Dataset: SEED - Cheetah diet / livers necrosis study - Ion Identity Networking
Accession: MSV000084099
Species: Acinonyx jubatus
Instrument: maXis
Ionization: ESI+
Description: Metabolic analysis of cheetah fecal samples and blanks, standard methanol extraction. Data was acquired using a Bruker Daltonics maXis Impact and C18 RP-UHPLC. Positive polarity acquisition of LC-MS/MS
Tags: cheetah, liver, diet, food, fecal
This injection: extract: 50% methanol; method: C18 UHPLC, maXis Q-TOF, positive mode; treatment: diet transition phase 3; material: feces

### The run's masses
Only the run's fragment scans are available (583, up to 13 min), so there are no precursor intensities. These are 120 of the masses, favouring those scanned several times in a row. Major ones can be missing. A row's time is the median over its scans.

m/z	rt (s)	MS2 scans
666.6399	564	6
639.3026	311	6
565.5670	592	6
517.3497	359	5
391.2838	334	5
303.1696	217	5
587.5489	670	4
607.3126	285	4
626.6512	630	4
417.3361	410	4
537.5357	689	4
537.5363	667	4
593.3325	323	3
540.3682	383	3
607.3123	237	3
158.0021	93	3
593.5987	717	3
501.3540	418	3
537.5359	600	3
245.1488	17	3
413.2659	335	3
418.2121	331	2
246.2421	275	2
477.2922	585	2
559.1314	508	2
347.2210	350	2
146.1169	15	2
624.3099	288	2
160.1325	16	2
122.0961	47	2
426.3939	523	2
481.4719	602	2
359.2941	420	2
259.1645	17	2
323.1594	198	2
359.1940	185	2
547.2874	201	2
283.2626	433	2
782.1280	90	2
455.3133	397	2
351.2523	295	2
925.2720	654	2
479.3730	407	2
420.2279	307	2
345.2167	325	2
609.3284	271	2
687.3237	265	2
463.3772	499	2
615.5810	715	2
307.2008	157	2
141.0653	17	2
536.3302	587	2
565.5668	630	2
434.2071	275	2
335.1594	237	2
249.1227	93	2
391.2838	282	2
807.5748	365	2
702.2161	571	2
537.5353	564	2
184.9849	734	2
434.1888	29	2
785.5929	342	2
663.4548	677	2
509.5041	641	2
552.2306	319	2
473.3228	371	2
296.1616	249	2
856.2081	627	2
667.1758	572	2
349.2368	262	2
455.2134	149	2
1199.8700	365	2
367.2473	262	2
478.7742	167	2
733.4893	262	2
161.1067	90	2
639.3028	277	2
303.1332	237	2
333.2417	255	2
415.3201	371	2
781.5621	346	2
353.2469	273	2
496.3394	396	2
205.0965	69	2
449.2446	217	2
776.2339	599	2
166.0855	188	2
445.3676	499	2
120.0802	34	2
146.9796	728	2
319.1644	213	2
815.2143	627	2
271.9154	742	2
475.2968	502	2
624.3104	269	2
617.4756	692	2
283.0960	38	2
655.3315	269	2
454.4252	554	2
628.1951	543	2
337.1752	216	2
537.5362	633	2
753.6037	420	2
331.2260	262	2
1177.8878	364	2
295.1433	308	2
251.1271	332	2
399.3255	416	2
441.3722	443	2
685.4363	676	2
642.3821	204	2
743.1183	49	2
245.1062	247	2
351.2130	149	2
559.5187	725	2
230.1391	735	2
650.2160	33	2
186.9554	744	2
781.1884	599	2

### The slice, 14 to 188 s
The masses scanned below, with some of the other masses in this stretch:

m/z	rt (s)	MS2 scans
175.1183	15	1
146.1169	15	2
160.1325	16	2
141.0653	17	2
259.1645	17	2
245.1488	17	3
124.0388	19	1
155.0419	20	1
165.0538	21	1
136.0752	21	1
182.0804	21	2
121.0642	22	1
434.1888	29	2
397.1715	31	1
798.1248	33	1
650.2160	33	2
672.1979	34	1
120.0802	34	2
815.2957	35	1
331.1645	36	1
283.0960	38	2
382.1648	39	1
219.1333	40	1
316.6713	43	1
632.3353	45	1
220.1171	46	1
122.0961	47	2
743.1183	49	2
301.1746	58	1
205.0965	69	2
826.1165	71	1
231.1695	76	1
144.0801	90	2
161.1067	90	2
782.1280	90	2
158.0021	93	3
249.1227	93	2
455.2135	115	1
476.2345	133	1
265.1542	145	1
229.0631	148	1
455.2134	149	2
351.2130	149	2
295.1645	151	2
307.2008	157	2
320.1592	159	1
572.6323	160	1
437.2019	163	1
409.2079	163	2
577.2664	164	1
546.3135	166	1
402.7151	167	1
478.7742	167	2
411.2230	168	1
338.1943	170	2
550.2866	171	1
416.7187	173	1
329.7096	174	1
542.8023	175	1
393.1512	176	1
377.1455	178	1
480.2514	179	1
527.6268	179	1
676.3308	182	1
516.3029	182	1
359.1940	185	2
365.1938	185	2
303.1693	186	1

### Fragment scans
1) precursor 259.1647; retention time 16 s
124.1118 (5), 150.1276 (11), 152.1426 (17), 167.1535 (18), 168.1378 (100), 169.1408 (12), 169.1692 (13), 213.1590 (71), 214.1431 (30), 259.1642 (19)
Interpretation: Ion C12H23N2O4+, likely [M+H]+ of C12H22N2O4; structure open.
Peak assignments:
124.1118 C8H14N+ (C4H9NO4 lost)
150.1276 C10H16N+ (C2H7NO4 lost)
152.1426 C10H18N+ (C2H5NO4 lost)
167.1535 C10H19N2+ (C2H4O4 lost)
168.1378 C10H18NO+ (C2H5NO3 lost)
169.1692 C10H21N2+ (C2H2O4 lost)
213.1590 C11H21N2O2+ (CH2O2 lost)
214.1431 C11H20NO3+ (CH3NO lost)
259.1642 C12H23N2O4+ precursor

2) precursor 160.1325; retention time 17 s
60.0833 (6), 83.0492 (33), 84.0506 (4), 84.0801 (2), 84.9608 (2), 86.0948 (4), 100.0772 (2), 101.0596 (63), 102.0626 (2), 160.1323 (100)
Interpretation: The ion is C8H18NO2+.
Peak assignments:
83.0492 C5H7O+
101.0596 C5H9O2+ (C3H9N lost)
160.1323 C8H18NO2+ precursor

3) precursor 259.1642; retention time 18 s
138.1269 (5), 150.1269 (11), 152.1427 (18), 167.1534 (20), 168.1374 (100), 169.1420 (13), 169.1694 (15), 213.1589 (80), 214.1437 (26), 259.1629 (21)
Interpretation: Ion C12H23N2O4+, likely [M+H]+ of C12H22N2O4; structure open.
Peak assignments:
138.1269 C9H16N+ (C3H7NO4 lost)
150.1269 C10H16N+ (C2H7NO4 lost)
152.1427 C10H18N+ (C2H5NO4 lost)
167.1534 C10H19N2+ (C2H4O4 lost)
168.1374 C10H18NO+ (C2H5NO3 lost)
169.1694 C10H21N2+ (C2H2O4 lost)
213.1589 C11H21N2O2+ (CH2O2 lost)
214.1437 C11H20NO3+ (CH3NO lost)
259.1629 C12H23N2O4+ precursor

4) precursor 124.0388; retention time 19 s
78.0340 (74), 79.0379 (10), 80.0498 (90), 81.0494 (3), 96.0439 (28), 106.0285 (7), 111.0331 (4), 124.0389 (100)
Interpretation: Likely nicotinic acid, O=C(O)c1cccnc1 (C6H5NO2, [M+H]+).
Possible structures for C6H5NO2 [M+H]+ (probability):
nicotinic acid, O=C(O)c1cccnc1, p=89%
not listed, p=11%
Peak assignments:
78.0340 C5H4N+ (CH2O2 lost)
80.0498 C5H6N+ (CO2 lost)
96.0439 C5H6NO+ (CO lost)
106.0285 C6H4NO+ (H2O lost)
124.0389 C6H6NO2+ precursor

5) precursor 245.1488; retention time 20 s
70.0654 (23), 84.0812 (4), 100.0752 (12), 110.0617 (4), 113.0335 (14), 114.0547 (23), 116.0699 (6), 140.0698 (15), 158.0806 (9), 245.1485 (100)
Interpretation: Ion C11H21N2O4+, likely [M]+ of C11H21N2O4; structure open.
Possible structures for C11H21N2O4 [M]+ (probability):
C[N+](C)(C)C(CO)C(=O)N1CCCC1C(=O)O (in silico), p=18%
not listed, p=82%
Peak assignments:
70.0654 C4H8N+ (C7H13NO4 lost)
84.0812 C5H10N+ (C6H11NO4 lost)
100.0752 C5H10NO+ (C6H11NO3 lost)
113.0335 C4H5N2O2+ (C7H16O2 lost)
114.0547 C5H8NO2+ (C6H13NO2 lost)
116.0699 C5H10NO2+ (C6H11NO2 lost)
140.0698 C7H10NO2+ (C4H11NO2 lost)
158.0806 C7H12NO3+ (C4H9NO lost)
245.1485 C11H21N2O4+ precursor

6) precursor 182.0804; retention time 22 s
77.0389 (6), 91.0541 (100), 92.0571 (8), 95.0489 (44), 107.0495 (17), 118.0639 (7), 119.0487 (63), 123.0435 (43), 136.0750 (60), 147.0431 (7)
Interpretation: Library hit: Tyrosine; C9H11NO3; [M+H]+; NC(Cc1ccc(O)cc1)C(=O)O.
Peak assignments:
77.0389 C6H5+ phenyl
91.0541 C7H7+ benzyl/tropylium
95.0489 C6H7O+ from *c1ccc(O)cc1
107.0495 C7H7O+ hydroxybenzyl
118.0639 C8H8N+ (CH2O2 + H2O lost)
119.0487 C8H7O+ (CH5NO2 lost)
123.0435 C7H7O2+ (C2H5NO lost)
136.0750 C8H10NO+ tyrosine immonium
147.0431 C9H7O2+ (H2O + NH3 lost)

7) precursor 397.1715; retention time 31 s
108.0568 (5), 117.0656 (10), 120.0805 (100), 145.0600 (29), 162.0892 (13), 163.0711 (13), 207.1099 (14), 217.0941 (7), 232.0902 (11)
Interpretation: Ion C17H25N4O7+, likely [M+H]+ of C17H24N4O7; structure open.
Possible structures for C17H24N4O7 [M+H]+ (probability):
NC(Cc1ccccc1)C(=O)NC(CO)C(=O)NCC(=O)NC(CO)C(=O)O (in silico), p=12%
NC(CO)C(=O)NC(Cc1ccccc1)C(=O)NCC(=O)NC(CO)C(=O)O (in silico), p=3%
not listed, p=85%
Peak assignments:
117.0656 C4H9N2O2+
120.0805 C8H10N+
145.0600 C5H9N2O3+
162.0892 C8H10N4+•
163.0711 C5H11N2O4+

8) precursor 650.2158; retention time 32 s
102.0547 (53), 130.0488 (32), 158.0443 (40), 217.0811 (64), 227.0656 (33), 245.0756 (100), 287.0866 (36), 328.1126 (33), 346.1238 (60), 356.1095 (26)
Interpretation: Ion C24H36N5O16+, likely [M+H]+ of C24H35N5O16; structure open.
Possible structures for C24H35N5O16 [M+H]+ (probability):
CC(=O)NC(CC(=O)O)C(=O)NC(CCC(=O)O)C(=O)NC(CC(=O)O)C(=O)NC(CCC(=O)O)C(=O)NC(C(=O)O)C(C)O (in silico), p=19%
not listed, p=81%
Peak assignments:
102.0547 C4H8NO2+
130.0488 C5H8NO3+
158.0443 C6H8NO4+
217.0811 C8H13N2O5+
227.0656 C9H11N2O5+
245.0756 C9H13N2O6+
287.0866 C11H15N2O7+
328.1126 C13H18N3O7+
346.1238 C13H20N3O8+

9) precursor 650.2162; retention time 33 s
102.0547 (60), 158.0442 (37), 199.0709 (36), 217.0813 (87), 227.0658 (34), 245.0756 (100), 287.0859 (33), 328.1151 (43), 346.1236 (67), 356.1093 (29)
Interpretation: Ion C24H36N5O16+, likely [M+H]+ of C24H35N5O16; structure open.
Possible structures for C24H35N5O16 [M+H]+ (probability):
CC(=O)NC(CC(=O)O)C(=O)NC(CCC(=O)O)C(=O)NC(CC(=O)O)C(=O)NC(CCC(=O)O)C(=O)NC(C(=O)O)C(C)O (in silico), p=19%
not listed, p=81%
Peak assignments:
102.0547 C4H8NO2+
158.0442 C6H8NO4+
199.0709 C8H11N2O4+
217.0813 C8H13N2O5+
227.0658 C9H11N2O5+
245.0756 C9H13N2O6+
346.1236 C13H20N3O8+

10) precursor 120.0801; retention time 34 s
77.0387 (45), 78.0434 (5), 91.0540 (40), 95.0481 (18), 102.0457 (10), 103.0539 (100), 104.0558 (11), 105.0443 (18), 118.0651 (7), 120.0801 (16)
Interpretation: The ion is C8H10N+.
Peak assignments:
77.0387 C6H5+ (C2H5N lost)
91.0540 C7H7+ (CH3N lost)
102.0457 C8H6+•
103.0539 C8H7+ (NH3 lost)
120.0801 C8H10N+ precursor

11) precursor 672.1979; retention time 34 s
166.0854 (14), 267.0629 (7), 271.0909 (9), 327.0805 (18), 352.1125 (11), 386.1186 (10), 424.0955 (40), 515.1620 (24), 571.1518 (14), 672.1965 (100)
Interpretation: Elutes with scan 8, and together they fit one molecule, C24H35N5O16, as [M+H]+ there and [M+Na]+ here. So this ion is probably C24H35N5NaO16+.
Possible structures for C24H35N5O16 [M+Na]+ (probability):
CC(=O)NC(CC(=O)O)C(=O)NC(CCC(=O)O)C(=O)NC(CC(=O)O)C(=O)NC(CCC(=O)O)C(=O)NC(C(=O)O)C(C)O (in silico), p=22%
not listed, p=78%
Peak assignments:
166.0854 C9H12NO2+
271.0909 C11H15N2O6+
327.0805 C13H15N2O8+
571.1518 C22H27N4O14+
672.1965 C24H35N5NaO16+ precursor

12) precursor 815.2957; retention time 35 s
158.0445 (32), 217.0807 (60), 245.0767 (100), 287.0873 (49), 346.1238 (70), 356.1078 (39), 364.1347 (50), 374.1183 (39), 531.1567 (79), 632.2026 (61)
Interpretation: Not annotated.

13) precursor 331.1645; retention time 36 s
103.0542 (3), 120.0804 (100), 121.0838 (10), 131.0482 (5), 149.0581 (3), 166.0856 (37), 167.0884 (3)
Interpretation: The ion is C18H23N2O4+.
Peak assignments:
120.0804 C8H10N+
131.0482 C9H7O+
166.0856 C9H12NO2+ (C9H11NO2 lost)

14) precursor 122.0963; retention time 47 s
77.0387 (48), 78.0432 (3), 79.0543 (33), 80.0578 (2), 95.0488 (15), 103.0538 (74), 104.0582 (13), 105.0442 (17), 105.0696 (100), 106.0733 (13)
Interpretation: The ion is C8H12N+. Possibly formed in the source.
Peak assignments:
77.0387 C6H5+ (C2H7N lost)
79.0543 C6H7+ (C2H5N lost)
105.0696 C8H9+ (NH3 lost)

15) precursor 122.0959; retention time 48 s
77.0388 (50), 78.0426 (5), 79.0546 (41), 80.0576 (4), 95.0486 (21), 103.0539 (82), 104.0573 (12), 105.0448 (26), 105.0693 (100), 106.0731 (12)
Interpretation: The ion is C8H12N+. Possibly formed in the source.
Peak assignments:
77.0388 C6H5+ (C2H7N lost)
79.0546 C6H7+ (C2H5N lost)
105.0693 C8H9+ (NH3 lost)

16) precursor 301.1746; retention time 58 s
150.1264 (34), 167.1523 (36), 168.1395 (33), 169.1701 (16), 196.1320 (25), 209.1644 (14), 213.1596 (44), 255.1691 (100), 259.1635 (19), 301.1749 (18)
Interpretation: Ion C14H25N2O5+, likely [M+H]+ of C14H24N2O5; structure open.
Peak assignments:
150.1264 C10H16N+ (C4H9NO5 lost)
169.1701 C10H21N2+ (C4H4O5 lost)
196.1320 C11H18NO2+ (C3H7NO3 lost)
209.1644 C12H21N2O+ (C2H4O4 lost)
213.1596 C11H21N2O2+ (C3H4O3 lost)
255.1691 C13H23N2O3+ (CH2O2 lost)
259.1635 C12H23N2O4+ (C2H2O lost)
301.1749 C14H25N2O5+ precursor

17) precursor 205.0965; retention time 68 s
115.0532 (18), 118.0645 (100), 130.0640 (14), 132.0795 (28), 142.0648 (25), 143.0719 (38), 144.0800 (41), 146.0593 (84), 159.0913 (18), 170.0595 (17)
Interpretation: Tryptophan, C11H12N2O2, [M+H]+, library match (level 2). SMILES NC(Cc1c[nH]c2ccccc12)C(=O)O Stereochemistry is not determined.
Peak assignments:
115.0532 C9H7+ (C2H6N2O2 lost)
118.0645 C8H8N+ from *c1c[nH]c2ccccc12
130.0640 C9H8N+ indolylmethyl (quinolinium)
132.0795 C9H10N+ from *Cc1c[nH]c2ccccc12
142.0648 C10H8N+ (CH5NO2 lost)
143.0719 C10H9N+•
144.0800 C10H10N+ (CH3NO2 lost)
146.0593 C9H8NO+ (C2H5NO lost)
159.0913 C10H11N2+ tryptophan immonium
170.0595 C11H8NO+ (H2O + NH3 lost)

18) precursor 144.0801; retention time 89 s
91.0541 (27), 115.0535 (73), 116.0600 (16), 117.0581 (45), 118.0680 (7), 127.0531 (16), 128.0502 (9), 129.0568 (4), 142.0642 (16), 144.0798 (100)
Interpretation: The ion is C10H10N+.
Peak assignments:
91.0541 C7H7+ (C3H3N lost)
115.0535 C9H7+ (CH3N lost)
127.0531 C10H7+ (NH3 lost)
144.0798 C10H10N+ precursor

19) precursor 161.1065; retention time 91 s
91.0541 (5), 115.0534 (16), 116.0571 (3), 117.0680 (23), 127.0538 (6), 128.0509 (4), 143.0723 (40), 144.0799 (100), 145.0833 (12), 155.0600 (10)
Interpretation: Likely Tryptamine, NCCc1c[nH]c2ccccc12 (C10H12N2, [M+H]+).
Possible structures for C10H12N2 [M+H]+ (probability):
Tryptamine, NCCc1c[nH]c2ccccc12, p=83%
not listed, p=17%
Peak assignments:
91.0541 C7H7+ (C3H6N2 lost)
115.0534 C9H7+ (CH6N2 lost)
143.0723 C10H9N+•
144.0799 C10H10N+ (NH3 lost)

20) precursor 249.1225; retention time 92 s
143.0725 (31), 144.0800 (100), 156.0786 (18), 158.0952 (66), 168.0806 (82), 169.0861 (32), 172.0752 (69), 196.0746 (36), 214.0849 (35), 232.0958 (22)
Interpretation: Ion C13H17N2O3+, likely [M+H]+ of C13H16N2O3; structure open.
Possible structures for C13H16N2O3 [M+H]+ (probability):
2-amino-3-[2-(2-hydroxyethyl)-1H-indol-3-yl]propanoic acid, NC(Cc1c(CCO)[nH]c2ccccc12)C(=O)O, p=26%
NC(CC12COCC1Nc1ccccc12)C(=O)O, p=6%
NC(CC12CCOC1Nc1ccccc12)C(=O)O, p=4%
NC(CC12OCCC1Nc1ccccc12)C(=O)O, p=4%
not listed, p=60%
Peak assignments:
143.0725 C10H9N+•
144.0800 C10H10N+ (C3H7NO3 lost)
158.0952 C11H12N+ (C2H5NO3 lost)
168.0806 C12H10N+
172.0752 C11H10NO+ (C2H7NO2 lost)
196.0746 C13H10NO+ (2 H2O + NH3 lost)
214.0849 C13H12NO2+ (H2O + NH3 lost)
232.0958 C13H14NO3+ (NH3 lost)

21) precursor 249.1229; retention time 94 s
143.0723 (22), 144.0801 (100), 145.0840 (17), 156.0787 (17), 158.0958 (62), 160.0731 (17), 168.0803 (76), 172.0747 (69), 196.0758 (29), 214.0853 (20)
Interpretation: Ion C13H17N2O3+, likely [M+H]+ of C13H16N2O3; structure open.
Possible structures for C13H16N2O3 [M+H]+ (probability):
2-amino-3-[2-(2-hydroxyethyl)-1H-indol-3-yl]propanoic acid, NC(Cc1c(CCO)[nH]c2ccccc12)C(=O)O, p=26%
NC(CC12COCC1Nc1ccccc12)C(=O)O, p=6%
NC(CC12CCOC1Nc1ccccc12)C(=O)O, p=4%
NC(CC12OCCC1Nc1ccccc12)C(=O)O, p=4%
not listed, p=60%
Peak assignments:
143.0723 C10H9N+•
144.0801 C10H10N+ (C3H7NO3 lost)
158.0958 C11H12N+ (C2H5NO3 lost)
168.0803 C12H10N+
172.0747 C11H10NO+ (C2H7NO2 lost)
196.0758 C13H10NO+ (2 H2O + NH3 lost)
214.0853 C13H12NO2+ (H2O + NH3 lost)

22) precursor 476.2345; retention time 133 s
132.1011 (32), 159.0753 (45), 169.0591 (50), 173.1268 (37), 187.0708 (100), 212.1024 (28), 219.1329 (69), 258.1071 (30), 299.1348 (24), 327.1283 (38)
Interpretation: Ion C19H34N5O9+, likely [M+H]+ of C19H33N5O9; structure open.
Peak assignments:
132.1011 C6H14NO2+
159.0753 C6H11N2O3+
187.0708 C7H11N2O4+
212.1024 C9H14N3O3+
219.1329 C9H19N2O4+
258.1071 C10H16N3O5+
299.1348 C12H19N4O5+ (C7H15NO4 lost)
327.1283 C13H19N4O6+ (C6H15NO3 lost)

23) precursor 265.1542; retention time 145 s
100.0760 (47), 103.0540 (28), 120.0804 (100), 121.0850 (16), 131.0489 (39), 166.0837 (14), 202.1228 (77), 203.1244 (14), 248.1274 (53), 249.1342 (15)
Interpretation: The ion is C14H21N2O3+.
Peak assignments:
100.0760 C5H10NO+ (C9H11NO2 lost)
103.0540 C8H7+ (C6H14N2O3 lost)
120.0804 C8H10N+ (C6H11NO3 lost)
131.0489 C9H7O+ (C5H14N2O2 lost)
202.1228 C13H16NO+ (CH5NO2 lost)
248.1274 C14H18NO3+ (NH3 lost)
249.1342 C14H19NO3+•

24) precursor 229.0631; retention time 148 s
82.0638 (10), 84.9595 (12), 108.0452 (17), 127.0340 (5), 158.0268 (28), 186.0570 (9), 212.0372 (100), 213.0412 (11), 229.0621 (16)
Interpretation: Ion C9H13N2O3S+, likely [M+H]+ of C9H12N2O3S; structure open.
Peak assignments:
82.0638 C5H8N+ (C4H5NO3S lost)
158.0268 C6H8NO2S+ (C3H5NO lost)
186.0570 C8H12NO2S+ (HNCO lost)
212.0372 C9H10NO3S+ (NH3 lost)
229.0621 C9H13N2O3S+ precursor

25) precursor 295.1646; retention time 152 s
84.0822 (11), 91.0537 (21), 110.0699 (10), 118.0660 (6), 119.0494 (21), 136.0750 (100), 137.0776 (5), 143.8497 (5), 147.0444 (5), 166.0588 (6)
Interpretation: [M+H]+ of C15H22N2O4: H-Tyr-Leu-OH, CC(C)CC(NC(=O)C(N)Cc1ccc(O)cc1)C(=O)O, or an isomer much like it.
Possible structures for C15H22N2O4 [M+H]+ (probability):
H-Tyr-Leu-OH, CC(C)CC(NC(=O)C(N)Cc1ccc(O)cc1)C(=O)O, p=39%
H-Tyr-Ile-OH, CCC(C)C(NC(=O)C(N)Cc1ccc(O)cc1)C(=O)O, p=9%
not listed, p=52%
Peak assignments:
91.0537 C7H7+
119.0494 C8H7O+ (C7H16N2O3 lost)
136.0750 C8H10NO+ (C7H13NO3 lost)
147.0444 C9H7O2+ (C6H16N2O2 lost)

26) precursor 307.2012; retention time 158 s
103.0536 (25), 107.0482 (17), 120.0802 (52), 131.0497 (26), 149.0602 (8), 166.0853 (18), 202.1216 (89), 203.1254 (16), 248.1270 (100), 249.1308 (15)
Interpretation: Ion C17H27N2O3+, likely [M]+ of C17H27N2O3; structure open.
Possible structures for C17H27N2O3 [M]+ (probability):
C[N+](C)(C)CCCCC(=O)NC(Cc1ccccc1)C(=O)O (in silico), p=17%
not listed, p=83%
Peak assignments:
103.0536 C8H7+
107.0482 C7H7O+
120.0802 C8H10N+ (C9H17NO3 lost)
166.0853 C9H12NO2+ (C8H15NO lost)
202.1216 C13H16NO+ (C4H11NO2 lost)
248.1270 C14H18NO3+ (C3H9N lost)

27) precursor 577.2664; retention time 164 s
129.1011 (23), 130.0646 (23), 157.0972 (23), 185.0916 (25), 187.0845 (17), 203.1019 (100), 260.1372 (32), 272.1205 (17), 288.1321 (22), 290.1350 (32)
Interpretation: Fragments with one fitting formula: 130.0646 C9H8N+.

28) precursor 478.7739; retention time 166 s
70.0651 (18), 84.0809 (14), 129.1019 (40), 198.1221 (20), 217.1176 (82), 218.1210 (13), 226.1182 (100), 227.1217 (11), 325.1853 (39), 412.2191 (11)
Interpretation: Fragments with one fitting formula: 129.1019 C6H13N2O+, 84.0809 C5H10N+, 70.0651 C4H8N+.

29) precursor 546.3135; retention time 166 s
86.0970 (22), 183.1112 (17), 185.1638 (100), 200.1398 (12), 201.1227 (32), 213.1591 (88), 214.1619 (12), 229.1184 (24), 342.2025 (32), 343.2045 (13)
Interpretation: Ion C24H44N5O9+, likely [M+H]+ of C24H43N5O9; structure open.
Peak assignments:
86.0970 C5H12N+
183.1112 C9H15N2O2+
185.1638 C10H21N2O+
201.1227 C9H17N2O3+
213.1591 C11H21N2O2+
229.1184 C10H17N2O4+

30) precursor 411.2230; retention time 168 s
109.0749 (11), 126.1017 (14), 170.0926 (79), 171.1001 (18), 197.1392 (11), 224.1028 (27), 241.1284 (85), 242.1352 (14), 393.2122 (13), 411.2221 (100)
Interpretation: Best ion formula, uncertain: C19H31N4O6+. This ion alone may not settle the call.
Peak assignments:
109.0749 C6H9N2+
126.1017 C6H12N3+
170.0926 C7H12N3O2+
171.1001 C9H15O3+
197.1392 C9H17N4O+
224.1028 C10H14N3O3+ (C9H17NO3 lost)
241.1284 C10H17N4O3+ (C9H14O3 lost)
242.1352 C10H18N4O3+•
393.2122 C19H29N4O5+ (H2O lost)
411.2221 C19H31N4O6+ precursor

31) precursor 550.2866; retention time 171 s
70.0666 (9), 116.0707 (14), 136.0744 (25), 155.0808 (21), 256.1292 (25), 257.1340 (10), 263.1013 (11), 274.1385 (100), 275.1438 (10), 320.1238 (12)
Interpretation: Best ion formula, uncertain: C26H40N5O8+.
Possible structures for C26H39N5O8 [M+H]+ (probability):
CC(C)CC(N)C(=O)NC(Cc1ccc(O)cc1)C(=O)N1CCCC1C(=O)NCC(=O)NC(C(=O)O)C(C)O (in silico), p=9%
CCC(C)C(NC(=O)C(N)Cc1ccc(O)cc1)C(=O)NC(C(=O)NCC(=O)N1CCCC1C(=O)O)C(C)O (in silico), p=7%
not listed, p=84%
Peak assignments:
116.0707 C5H10NO2+
136.0744 C8H10NO+
155.0808 C7H11N2O2+
263.1013 C13H15N2O4+
274.1385 C11H20N3O5+
320.1238 C15H18N3O5+

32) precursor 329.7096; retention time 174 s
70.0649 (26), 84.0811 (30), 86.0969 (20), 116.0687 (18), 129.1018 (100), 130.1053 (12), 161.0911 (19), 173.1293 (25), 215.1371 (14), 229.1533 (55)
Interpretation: Fragments with one fitting formula: 129.1018 C6H13N2O+, 86.0969 C5H12N+, 84.0811 C5H10N+, 70.0649 C4H8N+.

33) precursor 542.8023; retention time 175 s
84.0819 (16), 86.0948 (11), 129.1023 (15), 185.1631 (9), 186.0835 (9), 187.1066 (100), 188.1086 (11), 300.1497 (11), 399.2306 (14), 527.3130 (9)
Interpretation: Fragments with one fitting formula: 129.1023 C6H13N2O+.

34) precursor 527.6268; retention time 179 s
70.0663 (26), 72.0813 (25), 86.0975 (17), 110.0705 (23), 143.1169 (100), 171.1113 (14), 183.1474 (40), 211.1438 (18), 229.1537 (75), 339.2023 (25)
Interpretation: Fragments with one fitting formula: 110.0705 C5H8N3+, 72.0813 C4H10N+.

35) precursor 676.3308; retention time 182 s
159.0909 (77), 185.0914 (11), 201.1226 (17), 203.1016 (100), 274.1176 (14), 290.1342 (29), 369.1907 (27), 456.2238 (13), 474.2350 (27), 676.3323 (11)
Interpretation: Ion C31H46N7O10+, likely [M+H]+ of C31H45N7O10; structure open.
Possible structures for C31H45N7O10 [M+H]+ (probability):
CC(C)C(N)C(=O)NC(C(=O)NC(Cc1c[nH]c2ccccc12)C(=O)NC(CO)C(=O)N1CCCC1C(=O)NC(CO)C(=O)O)C(C)O (in silico), p=19%
not listed, p=81%
Peak assignments:
159.0909 C10H11N2+
185.0914 C8H13N2O3+
201.1226 C9H17N2O3+
203.1016 C8H15N2O4+
274.1176 C14H16N3O3+
676.3323 C31H46N7O10+ precursor

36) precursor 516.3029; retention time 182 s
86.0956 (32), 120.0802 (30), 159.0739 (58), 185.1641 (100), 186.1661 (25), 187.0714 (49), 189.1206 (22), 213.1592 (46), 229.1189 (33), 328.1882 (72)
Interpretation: Ion C23H42N5O8+, likely [M+H]+ of C23H41N5O8; structure open.
Peak assignments:
86.0956 C5H12N+
120.0802 C8H10N+
185.1641 C10H21N2O+
187.0714 C7H11N2O4+
213.1592 C11H21N2O2+
229.1189 C13H15N3O+•
328.1882 C20H26NO3+

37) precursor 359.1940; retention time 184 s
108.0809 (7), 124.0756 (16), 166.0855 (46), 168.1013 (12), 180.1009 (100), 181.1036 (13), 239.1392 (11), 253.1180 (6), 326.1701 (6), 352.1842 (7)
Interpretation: Possibly a dimer of the ion at 180.1009. Fragments with one fitting formula: 124.0756 C7H10NO+, 108.0809 C7H10N+.

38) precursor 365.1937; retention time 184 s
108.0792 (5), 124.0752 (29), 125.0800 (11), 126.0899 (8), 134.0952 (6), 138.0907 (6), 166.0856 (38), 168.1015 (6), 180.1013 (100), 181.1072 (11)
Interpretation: Fragments with one fitting formula: 134.0952 C9H12N+, 124.0752 C7H10NO+.

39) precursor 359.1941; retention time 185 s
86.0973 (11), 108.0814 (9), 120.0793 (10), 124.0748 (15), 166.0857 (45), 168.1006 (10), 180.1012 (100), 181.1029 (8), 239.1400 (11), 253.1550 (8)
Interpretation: Best ion formula, uncertain: C18H28N2NaO4+. This spectrum alone may not be enough to confirm it.
Peak assignments:
124.0748 C7H10NO+
166.0857 C9H12NO2+ (C9H16NNaO2 lost)
168.1006 C9H14NO2+ (C9H14NNaO2 lost)
180.1012 C10H14NO2+ (C8H14NNaO2 lost)
239.1400 C15H20NaO+ (C3H8N2O3 lost)

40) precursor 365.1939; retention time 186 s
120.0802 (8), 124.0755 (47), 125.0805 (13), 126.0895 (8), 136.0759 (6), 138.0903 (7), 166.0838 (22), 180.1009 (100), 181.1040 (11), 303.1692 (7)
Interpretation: Fragments with one fitting formula: 136.0759 C8H10NO+, 124.0755 C7H10NO+, 120.0802 C8H10N+.

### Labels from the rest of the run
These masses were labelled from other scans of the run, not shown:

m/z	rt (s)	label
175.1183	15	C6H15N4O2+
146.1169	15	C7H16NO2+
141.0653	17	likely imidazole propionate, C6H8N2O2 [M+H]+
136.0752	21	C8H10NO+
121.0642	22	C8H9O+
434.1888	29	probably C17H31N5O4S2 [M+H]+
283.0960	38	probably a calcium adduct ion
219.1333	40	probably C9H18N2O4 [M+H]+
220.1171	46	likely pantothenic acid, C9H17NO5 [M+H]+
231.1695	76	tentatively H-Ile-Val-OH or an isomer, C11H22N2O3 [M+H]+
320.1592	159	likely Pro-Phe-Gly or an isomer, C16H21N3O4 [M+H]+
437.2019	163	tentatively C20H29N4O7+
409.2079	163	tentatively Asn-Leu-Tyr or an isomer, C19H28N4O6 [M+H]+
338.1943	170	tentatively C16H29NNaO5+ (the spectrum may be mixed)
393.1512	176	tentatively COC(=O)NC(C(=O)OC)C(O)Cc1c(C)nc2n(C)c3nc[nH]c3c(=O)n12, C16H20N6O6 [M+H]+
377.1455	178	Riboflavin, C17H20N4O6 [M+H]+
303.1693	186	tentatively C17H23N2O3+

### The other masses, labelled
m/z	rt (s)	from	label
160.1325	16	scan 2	C8H18NO2+
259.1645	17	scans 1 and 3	probably C12H22N2O4 [M+H]+
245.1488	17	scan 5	probably C11H21N2O4 [M]+
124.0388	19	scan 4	likely nicotinic acid, C6H5NO2 [M+H]+
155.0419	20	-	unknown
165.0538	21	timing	probably [M+H-NH3]+ of the molecule that gives 182.0804 (putatively Tyrosine)
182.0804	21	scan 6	putatively Tyrosine, C9H11NO3 [M+H]+
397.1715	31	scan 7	probably C17H24N4O7 [M+H]+
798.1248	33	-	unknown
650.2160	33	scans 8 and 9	probably C24H35N5O16 [M+H]+
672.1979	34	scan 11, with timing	probably [M+Na]+ of the molecule that gives 650.2160 (C24H35N5O16)
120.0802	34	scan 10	C8H10N+
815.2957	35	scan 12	unknown
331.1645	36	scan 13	C18H23N2O4+
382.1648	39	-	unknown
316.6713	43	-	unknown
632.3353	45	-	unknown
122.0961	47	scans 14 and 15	C8H12N+
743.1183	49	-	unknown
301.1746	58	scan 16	probably C14H24N2O5 [M+H]+
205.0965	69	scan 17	putatively Tryptophan, C11H12N2O2 [M+H]+
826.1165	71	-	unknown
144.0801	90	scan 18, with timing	probably [M+H-NH3]+ of the molecule that gives 161.1067 (likely Tryptamine)
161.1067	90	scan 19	likely Tryptamine, C10H12N2 [M+H]+
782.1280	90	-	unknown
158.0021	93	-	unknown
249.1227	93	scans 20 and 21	probably C13H16N2O3 [M+H]+
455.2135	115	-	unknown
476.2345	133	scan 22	probably C19H33N5O9 [M+H]+
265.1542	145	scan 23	C14H21N2O3+
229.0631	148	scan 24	probably C9H12N2O3S [M+H]+
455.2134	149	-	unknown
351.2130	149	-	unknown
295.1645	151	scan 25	H-Tyr-Leu-OH or an isomer, C15H22N2O4 [M+H]+
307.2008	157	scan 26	probably C17H27N2O3 [M]+
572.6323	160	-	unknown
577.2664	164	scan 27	unknown
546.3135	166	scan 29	probably C24H43N5O9 [M+H]+
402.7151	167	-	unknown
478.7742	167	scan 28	unknown
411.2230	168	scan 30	tentatively C19H31N4O6+
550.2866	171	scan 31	tentatively C26H40N5O8+
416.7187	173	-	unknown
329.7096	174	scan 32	unknown
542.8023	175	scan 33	unknown
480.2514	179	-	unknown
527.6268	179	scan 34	unknown
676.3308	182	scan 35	probably C31H45N7O10 [M+H]+
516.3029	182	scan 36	probably C23H41N5O8 [M+H]+
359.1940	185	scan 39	tentatively C18H28N2NaO4+
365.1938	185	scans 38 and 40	unknown

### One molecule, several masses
- At 21 s, 2 masses probably come from one molecule, putatively Tyrosine (C9H11NO3): 182.0804 [M+H]+ and 165.0538 [M+H-NH3]+.
- At 33 s, 2 masses probably come from one molecule, C24H35N5O16: 650.2160 [M+H]+ and 672.1979 [M+Na]+.
- At 90 s, 2 masses probably come from one molecule, likely Tryptamine (C10H12N2): 161.1067 [M+H]+ and 144.0801 [M+H-NH3]+.